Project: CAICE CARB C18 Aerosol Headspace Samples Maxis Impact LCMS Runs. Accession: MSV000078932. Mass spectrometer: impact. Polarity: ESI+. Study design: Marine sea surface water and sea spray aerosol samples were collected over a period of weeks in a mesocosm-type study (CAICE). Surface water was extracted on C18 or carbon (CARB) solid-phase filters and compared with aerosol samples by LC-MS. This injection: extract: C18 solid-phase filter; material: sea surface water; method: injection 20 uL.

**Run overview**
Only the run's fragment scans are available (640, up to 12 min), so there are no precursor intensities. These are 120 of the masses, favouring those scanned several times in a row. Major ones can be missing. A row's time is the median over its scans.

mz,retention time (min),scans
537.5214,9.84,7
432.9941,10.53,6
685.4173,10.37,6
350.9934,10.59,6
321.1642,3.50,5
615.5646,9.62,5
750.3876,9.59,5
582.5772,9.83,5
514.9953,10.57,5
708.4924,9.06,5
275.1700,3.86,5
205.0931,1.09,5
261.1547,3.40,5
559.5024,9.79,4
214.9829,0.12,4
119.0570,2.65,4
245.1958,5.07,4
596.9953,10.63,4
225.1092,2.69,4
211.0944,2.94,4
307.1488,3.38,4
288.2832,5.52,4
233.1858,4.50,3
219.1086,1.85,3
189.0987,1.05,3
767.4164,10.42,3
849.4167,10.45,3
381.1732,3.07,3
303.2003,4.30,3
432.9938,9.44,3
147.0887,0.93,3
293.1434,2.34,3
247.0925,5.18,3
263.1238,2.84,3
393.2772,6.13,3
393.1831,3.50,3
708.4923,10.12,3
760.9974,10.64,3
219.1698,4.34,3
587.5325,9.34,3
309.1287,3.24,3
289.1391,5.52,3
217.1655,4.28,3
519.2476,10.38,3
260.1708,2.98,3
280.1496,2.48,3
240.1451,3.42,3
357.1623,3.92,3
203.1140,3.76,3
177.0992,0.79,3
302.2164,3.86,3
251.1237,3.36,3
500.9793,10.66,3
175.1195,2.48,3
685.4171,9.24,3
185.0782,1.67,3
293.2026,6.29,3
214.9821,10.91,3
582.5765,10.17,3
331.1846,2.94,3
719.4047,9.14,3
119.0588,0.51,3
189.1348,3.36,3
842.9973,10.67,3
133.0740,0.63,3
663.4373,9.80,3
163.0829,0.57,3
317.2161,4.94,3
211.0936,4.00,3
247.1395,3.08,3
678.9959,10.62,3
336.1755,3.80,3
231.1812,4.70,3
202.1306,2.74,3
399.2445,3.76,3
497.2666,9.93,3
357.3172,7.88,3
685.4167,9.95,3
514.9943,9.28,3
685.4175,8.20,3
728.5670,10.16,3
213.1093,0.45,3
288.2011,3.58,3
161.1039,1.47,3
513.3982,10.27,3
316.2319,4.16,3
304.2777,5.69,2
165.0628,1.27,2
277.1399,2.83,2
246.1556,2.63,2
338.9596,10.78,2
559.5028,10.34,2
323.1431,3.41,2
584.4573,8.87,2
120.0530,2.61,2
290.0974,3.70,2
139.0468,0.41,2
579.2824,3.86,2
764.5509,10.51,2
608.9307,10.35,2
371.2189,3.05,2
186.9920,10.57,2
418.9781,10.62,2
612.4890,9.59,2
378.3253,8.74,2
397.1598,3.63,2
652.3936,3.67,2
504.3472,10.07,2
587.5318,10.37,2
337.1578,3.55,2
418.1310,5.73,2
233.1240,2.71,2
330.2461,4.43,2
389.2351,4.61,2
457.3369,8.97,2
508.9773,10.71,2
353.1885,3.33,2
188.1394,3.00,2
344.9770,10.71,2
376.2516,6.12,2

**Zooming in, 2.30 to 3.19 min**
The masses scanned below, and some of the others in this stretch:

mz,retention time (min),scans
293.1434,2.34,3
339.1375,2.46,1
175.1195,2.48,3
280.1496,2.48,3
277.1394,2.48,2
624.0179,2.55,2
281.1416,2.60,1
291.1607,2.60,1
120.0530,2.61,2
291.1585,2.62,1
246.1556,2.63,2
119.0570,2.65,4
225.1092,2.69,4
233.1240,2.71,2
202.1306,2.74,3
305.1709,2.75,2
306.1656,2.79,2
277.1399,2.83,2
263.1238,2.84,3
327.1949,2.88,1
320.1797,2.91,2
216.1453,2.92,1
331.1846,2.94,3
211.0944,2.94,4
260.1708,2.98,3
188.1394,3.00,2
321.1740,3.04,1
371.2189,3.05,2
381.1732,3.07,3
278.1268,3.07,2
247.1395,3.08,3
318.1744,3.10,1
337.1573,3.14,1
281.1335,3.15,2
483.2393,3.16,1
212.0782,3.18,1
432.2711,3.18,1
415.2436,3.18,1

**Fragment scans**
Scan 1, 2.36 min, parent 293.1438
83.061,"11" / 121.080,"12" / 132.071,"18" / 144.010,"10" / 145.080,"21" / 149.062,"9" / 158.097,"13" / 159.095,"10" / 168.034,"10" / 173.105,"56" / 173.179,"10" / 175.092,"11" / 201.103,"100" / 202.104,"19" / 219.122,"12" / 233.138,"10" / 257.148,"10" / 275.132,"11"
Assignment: Losses from the precursor: H2O to 275.132. Low-mass fragments fit 83.061 C4H7N2+. No formula scored well. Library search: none.

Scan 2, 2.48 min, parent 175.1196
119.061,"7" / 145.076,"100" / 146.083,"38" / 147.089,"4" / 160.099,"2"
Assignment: Ion C11H15N2+, likely [M+H]+ of C11H14N2; structure open.
Fragment ions: 119.061 C7H7N2+; 145.076 C9H9N2+

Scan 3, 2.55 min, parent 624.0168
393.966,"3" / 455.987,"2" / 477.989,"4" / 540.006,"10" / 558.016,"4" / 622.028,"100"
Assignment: Reads as inorganic or metal-containing ion. A better scan would help confirm this.

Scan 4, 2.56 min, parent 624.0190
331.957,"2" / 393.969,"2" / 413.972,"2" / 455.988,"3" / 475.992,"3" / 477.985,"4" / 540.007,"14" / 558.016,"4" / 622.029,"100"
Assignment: Reads as inorganic or metal-containing ion. A better scan would help confirm this.

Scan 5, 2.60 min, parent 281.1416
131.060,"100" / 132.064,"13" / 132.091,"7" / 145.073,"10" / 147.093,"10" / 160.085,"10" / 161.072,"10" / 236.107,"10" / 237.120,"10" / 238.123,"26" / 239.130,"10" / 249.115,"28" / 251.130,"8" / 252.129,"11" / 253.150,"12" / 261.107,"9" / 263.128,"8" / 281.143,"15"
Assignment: Losses from the precursor: CO to 253.150, CH4O to 249.115, C2H2O to 239.130. Candidate ion formulas, none certain: C13H21N4OS+, score 0.09. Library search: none.

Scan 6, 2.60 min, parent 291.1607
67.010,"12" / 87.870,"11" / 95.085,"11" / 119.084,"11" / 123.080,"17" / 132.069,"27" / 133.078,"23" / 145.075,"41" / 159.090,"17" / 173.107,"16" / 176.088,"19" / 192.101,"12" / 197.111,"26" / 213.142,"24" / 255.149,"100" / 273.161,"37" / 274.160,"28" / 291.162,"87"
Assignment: Best ion formula, uncertain: C18H19N4+. A better scan would help confirm this. Much of the strong signal is not assigned to this ion.

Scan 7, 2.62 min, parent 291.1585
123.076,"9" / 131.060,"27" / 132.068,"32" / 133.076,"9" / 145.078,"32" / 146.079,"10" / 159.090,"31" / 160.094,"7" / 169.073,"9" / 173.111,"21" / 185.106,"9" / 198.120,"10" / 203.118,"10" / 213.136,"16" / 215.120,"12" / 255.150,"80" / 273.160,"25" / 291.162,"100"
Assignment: Best ion formula, uncertain: C18H19N4+.

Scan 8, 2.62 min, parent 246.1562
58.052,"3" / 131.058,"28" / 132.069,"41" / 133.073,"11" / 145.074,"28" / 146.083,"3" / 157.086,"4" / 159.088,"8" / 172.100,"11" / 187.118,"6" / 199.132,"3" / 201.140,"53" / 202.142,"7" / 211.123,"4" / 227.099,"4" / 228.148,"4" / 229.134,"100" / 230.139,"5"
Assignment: Ion C14H20N3O+, likely [M+H]+ of C14H19N3O; structure open.
Chance of each structure for C14H19N3O [M+H]+: NC(=O)CCCCCCc1nc2ccccc2[nH]1 (in silico) (15%); not listed (85%)
Fragment ions: 145.074 C9H9N2+; 201.140 C13H17N2+; 228.148 C14H18N3+; 229.134 C14H17N2O+

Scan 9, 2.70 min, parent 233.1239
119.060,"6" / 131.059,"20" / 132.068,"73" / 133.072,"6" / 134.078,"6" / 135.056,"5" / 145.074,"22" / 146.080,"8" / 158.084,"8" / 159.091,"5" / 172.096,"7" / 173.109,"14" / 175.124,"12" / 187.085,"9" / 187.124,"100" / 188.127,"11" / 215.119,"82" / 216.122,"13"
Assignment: [M+H]+ of C13H16N2O2; a weak lead is Pirmagrel, O=C(O)CCCCCc1cccc2cncn12 or something close to it.
Chance of each structure for C13H16N2O2 [M+H]+: Pirmagrel, O=C(O)CCCCCc1cccc2cncn12 (48%); not listed (52%)
Fragment ions: 119.060 C7H7N2+; 131.059 C8H7N2+; 135.056 C7H7N2O+; 159.091 C10H11N2+; 173.109 C11H13N2+; 175.124 C11H15N2+; 187.085 C11H11N2O+; 187.124 C12H15N2+; 215.119 C13H15N2O+

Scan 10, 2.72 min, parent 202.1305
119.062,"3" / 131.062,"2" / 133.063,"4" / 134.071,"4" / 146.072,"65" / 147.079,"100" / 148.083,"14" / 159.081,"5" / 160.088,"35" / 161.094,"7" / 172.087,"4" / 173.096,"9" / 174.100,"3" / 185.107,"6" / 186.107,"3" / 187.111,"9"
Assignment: Ion C12H16N3+, likely [M+H]+ of C12H15N3; structure open.
Chance of each structure for C12H15N3 [M+H]+: 7,8,9,10-tetrahydro-6H-azepino[1,2-a]benzimidazol-4-amine, Nc1cccc2c1nc1n2CCCCC1 (24%); 7,8,9,10-tetrahydro-6H-azepino[1,2-a]benzimidazol-3-amine, Nc1ccc2c(c1)nc1n2CCCCC1 (22%); Nc1ccc2nc3n(c2c1)CCCCC3 (in silico) (3%); not listed (51%)
Fragment ions: 146.072 C8H8N3+; 160.088 C9H10N3+; 172.087 C10H10N3+; 185.107 C12H13N2+

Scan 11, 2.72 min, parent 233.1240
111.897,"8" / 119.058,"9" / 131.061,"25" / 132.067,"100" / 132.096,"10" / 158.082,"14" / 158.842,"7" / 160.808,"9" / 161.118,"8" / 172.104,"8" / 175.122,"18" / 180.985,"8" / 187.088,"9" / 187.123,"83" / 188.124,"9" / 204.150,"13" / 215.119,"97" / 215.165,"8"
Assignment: [M+H]+ of C13H16N2O2; a weak lead is Pirmagrel, O=C(O)CCCCCc1cccc2cncn12 or something close to it.
Chance of each structure for C13H16N2O2 [M+H]+: Pirmagrel, O=C(O)CCCCCc1cccc2cncn12 (47%); not listed (53%)
Fragment ions: 131.061 C8H7N2+; 175.122 C11H15N2+; 187.088 C11H11N2O+; 187.123 C12H15N2+; 215.119 C13H15N2O+

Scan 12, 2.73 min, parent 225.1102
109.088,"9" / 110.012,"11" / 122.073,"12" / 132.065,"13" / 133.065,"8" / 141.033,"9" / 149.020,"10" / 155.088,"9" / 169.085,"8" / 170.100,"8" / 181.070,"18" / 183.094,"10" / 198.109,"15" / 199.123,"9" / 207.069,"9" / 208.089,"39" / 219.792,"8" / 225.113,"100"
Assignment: Best ion formula, uncertain: C13H13N4+. A better scan would help confirm this.

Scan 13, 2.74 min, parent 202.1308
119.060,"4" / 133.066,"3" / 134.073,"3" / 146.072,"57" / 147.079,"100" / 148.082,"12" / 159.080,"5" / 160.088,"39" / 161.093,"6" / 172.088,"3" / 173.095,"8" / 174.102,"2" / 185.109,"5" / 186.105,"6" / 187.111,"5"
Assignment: Ion C12H16N3+, likely [M+H]+ of C12H15N3; structure open.
Chance of each structure for C12H15N3 [M+H]+: 7,8,9,10-tetrahydro-6H-azepino[1,2-a]benzimidazol-4-amine, Nc1cccc2c1nc1n2CCCCC1 (24%); 7,8,9,10-tetrahydro-6H-azepino[1,2-a]benzimidazol-3-amine, Nc1ccc2c(c1)nc1n2CCCCC1 (22%); Nc1ccc2nc3n(c2c1)CCCCC3 (in silico) (3%); not listed (51%)
Fragment ions: 146.072 C8H8N3+; 160.088 C9H10N3+; 185.109 C12H13N2+

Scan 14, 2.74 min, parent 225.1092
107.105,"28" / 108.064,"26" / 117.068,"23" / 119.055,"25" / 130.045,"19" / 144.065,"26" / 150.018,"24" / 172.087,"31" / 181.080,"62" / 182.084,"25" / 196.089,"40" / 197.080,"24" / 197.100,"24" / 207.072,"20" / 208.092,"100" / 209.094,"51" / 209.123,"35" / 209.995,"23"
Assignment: Losses from the precursor: C2H4 to 197.080. Low-mass fragments fit 108.064 C3H10NO3+. No formula scored well. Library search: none.

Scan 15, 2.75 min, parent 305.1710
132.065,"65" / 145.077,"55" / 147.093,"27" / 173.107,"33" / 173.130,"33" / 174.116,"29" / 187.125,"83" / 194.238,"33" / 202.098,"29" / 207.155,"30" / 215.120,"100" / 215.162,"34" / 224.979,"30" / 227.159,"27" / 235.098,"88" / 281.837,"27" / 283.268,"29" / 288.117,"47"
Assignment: Losses from the precursor: C5H8O4 to 173.130. No formula scored well. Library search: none.

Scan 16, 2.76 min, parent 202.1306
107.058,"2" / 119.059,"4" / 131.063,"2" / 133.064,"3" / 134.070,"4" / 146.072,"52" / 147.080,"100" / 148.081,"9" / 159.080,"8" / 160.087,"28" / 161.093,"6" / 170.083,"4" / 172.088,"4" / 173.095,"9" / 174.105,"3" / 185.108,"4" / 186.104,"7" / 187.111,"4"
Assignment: Ion C12H16N3+, likely [M+H]+ of C12H15N3; structure open.
Chance of each structure for C12H15N3 [M+H]+: 7,8,9,10-tetrahydro-6H-azepino[1,2-a]benzimidazol-4-amine, Nc1cccc2c1nc1n2CCCCC1 (24%); 7,8,9,10-tetrahydro-6H-azepino[1,2-a]benzimidazol-3-amine, Nc1ccc2c(c1)nc1n2CCCCC1 (22%); Nc1ccc2nc3n(c2c1)CCCCC3 (in silico) (3%); not listed (51%)
Fragment ions: 146.072 C8H8N3+; 160.087 C9H10N3+; 186.104 C11H12N3+

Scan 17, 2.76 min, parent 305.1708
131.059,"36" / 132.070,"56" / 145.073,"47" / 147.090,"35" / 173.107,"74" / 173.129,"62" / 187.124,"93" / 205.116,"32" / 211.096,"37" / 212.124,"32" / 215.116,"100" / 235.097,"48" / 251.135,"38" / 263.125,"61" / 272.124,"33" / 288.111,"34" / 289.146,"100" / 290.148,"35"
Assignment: Losses from the precursor: C3H6 to 263.125, C5H8O4 to 173.129. No formula scored well. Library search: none.

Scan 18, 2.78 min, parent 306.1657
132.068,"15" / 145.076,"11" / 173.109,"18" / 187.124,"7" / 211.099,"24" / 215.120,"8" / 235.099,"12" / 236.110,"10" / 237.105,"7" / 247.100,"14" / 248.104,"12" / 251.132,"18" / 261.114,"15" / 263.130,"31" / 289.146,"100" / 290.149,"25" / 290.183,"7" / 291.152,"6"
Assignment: Ion C18H20N5+, likely [M+H]+ of C18H19N5; structure open.
Fragment ions: 145.076 C9H9N2+; 173.109 C11H13N2+; 187.124 C12H15N2+; 211.099 C12H11N4+; 235.099 C14H11N4+; 247.100 C15H11N4+; 251.132 C15H15N4+; 261.114 C16H13N4+; 263.130 C16H15N4+; 289.146 C18H17N4+

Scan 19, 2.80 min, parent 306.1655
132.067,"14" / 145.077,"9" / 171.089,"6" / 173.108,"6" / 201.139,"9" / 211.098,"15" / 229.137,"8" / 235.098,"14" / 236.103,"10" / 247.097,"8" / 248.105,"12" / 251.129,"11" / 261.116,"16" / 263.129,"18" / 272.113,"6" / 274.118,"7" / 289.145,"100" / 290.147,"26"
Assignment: Candidate ion formulas, none certain: C17H24NO4+, score 0.17. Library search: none.

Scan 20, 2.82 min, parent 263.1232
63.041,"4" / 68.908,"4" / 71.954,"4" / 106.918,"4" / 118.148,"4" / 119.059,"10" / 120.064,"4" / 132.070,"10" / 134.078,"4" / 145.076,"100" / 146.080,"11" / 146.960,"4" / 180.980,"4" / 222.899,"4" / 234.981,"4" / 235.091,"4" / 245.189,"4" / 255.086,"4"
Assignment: No formula scored well. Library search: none.

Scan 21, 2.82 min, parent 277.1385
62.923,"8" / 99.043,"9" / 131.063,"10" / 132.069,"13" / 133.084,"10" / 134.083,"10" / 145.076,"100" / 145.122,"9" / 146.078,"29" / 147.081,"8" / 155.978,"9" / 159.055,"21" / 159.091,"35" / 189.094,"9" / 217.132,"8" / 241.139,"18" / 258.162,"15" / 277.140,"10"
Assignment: Candidate ion formulas, none certain: C11H21N2O6+, score 0.12. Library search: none.

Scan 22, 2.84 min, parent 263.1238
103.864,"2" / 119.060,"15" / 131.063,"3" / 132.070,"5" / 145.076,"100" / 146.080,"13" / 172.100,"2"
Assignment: No formula scored well. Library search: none.

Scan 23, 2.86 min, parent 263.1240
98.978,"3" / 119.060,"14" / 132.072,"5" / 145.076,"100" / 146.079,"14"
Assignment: No formula scored well. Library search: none.

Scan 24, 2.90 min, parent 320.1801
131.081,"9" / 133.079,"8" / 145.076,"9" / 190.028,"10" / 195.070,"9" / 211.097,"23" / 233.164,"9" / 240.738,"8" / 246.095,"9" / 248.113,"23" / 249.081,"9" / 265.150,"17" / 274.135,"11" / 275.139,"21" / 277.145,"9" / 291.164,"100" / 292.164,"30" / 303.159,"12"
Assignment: Candidate ion formulas, none certain: C13H26N3O6+, score 0.35. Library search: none.

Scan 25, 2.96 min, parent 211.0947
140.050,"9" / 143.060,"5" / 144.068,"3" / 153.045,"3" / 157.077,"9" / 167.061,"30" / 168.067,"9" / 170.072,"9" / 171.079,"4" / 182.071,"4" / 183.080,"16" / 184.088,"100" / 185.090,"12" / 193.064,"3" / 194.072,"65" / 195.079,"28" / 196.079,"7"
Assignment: Ion C12H11N4+, likely [M+H]+ of C12H10N4; structure open. A better scan would help confirm this.
Chance of each structure for C12H10N4 [M+H]+: 2,3-Phenazinediamine, Nc1cc2nc3ccccc3nc2cc1N (39%); phenazine-2,8-diamine, Nc1ccc2nc3ccc(N)cc3nc2c1 (4%); phenazine-2,7-diamine, Nc1ccc2nc3cc(N)ccc3nc2c1 (4%); phenazine-1,3-diamine, Nc1cc(N)c2nc3ccccc3nc2c1 (3%); not listed (50%)
Fragment ions: 140.050 C10H6N+; 143.060 C9H7N2+; 157.077 C10H9N2+; 167.061 C11H7N2+; 170.072 C10H8N3+; 184.088 C11H10N3+; 194.072 C12H8N3+

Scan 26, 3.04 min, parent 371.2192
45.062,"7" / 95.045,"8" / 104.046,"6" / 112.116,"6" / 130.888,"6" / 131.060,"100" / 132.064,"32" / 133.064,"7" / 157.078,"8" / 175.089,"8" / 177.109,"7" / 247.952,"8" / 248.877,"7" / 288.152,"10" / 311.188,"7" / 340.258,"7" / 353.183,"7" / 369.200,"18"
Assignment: Best ion formula, uncertain: C22H28N4Na+. This ion alone may not settle the call.
Fragment ions: 104.046 C5H7NNa+; 131.060 C8H7N2+; 157.078 C10H9N2+; 288.152 C19H18N3+

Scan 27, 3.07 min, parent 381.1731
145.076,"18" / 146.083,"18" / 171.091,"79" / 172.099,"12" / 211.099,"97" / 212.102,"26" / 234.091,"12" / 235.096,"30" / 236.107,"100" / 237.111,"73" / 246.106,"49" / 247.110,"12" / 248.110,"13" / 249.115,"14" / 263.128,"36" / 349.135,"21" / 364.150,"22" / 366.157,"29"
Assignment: Losses from the precursor: NH3 to 364.150. Candidate ion formulas, none certain: C17H25N4O6+, score 0.31; C24H21N4O+, score 0.11. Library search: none.

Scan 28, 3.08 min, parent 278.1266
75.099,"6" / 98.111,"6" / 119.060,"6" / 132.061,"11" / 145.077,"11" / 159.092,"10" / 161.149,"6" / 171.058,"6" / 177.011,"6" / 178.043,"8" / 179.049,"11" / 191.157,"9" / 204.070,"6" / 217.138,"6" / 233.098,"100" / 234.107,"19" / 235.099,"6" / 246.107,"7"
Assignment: Best ion formula, uncertain: C15H17N3NaO+. This ion alone may not settle the call. Much of the strong signal is not assigned to this ion.

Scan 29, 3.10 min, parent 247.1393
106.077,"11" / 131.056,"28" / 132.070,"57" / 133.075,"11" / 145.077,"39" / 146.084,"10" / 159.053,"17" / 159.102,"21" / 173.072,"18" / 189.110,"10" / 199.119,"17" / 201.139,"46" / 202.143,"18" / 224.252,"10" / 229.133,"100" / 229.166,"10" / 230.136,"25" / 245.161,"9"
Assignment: Best ion formula, uncertain: C14H19N2O2+.
Fragment ions: 145.077 C9H9N2+; 159.053 C9H7N2O+; 173.072 C10H9N2O+; 201.139 C13H17N2+; 229.133 C14H17N2O+

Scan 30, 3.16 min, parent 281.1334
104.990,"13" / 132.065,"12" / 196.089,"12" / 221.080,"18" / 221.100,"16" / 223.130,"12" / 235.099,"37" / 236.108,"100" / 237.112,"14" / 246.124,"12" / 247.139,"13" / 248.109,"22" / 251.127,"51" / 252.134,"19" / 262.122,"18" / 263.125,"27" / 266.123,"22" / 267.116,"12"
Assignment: Losses from the precursor: H2O to 263.125. Low-mass fragments fit 132.065 C5H10NO3+. No formula scored well. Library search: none.

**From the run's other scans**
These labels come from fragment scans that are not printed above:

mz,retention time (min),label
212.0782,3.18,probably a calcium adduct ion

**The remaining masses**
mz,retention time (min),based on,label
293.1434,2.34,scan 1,not assigned
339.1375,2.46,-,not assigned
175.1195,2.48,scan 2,probably C11H14N2 [M+H]+
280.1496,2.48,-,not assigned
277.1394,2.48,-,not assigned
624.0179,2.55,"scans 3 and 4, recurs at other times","probably an inorganic or metal-containing ion (perhaps background, or a peak's tail)"
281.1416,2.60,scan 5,not assigned
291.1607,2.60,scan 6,tentatively C18H19N4+ (the spectrum may be mixed)
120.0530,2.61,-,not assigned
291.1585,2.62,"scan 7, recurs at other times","tentatively C18H19N4+ (perhaps background, or a peak's tail)"
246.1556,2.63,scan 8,probably C14H19N3O [M+H]+
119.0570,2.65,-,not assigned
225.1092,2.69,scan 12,tentatively C13H13N4+
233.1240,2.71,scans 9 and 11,"tentatively Pirmagrel or an isomer, C13H16N2O2 [M+H]+"
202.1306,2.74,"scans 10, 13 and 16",probably C12H15N3 [M+H]+
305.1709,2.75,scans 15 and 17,not assigned
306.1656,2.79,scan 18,probably C18H19N5 [M+H]+
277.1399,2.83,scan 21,not assigned
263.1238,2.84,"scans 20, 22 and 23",not assigned
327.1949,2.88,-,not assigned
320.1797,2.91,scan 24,not assigned
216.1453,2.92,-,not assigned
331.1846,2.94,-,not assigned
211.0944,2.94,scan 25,probably C12H10N4 [M+H]+
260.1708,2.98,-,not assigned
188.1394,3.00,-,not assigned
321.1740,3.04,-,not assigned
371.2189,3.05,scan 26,tentatively C22H28N4Na+
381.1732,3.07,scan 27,not assigned
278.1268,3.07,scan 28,tentatively C15H17N3NaO+ (the spectrum may be mixed)
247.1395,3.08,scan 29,tentatively C14H19N2O2+
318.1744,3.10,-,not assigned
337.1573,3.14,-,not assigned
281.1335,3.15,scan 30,not assigned
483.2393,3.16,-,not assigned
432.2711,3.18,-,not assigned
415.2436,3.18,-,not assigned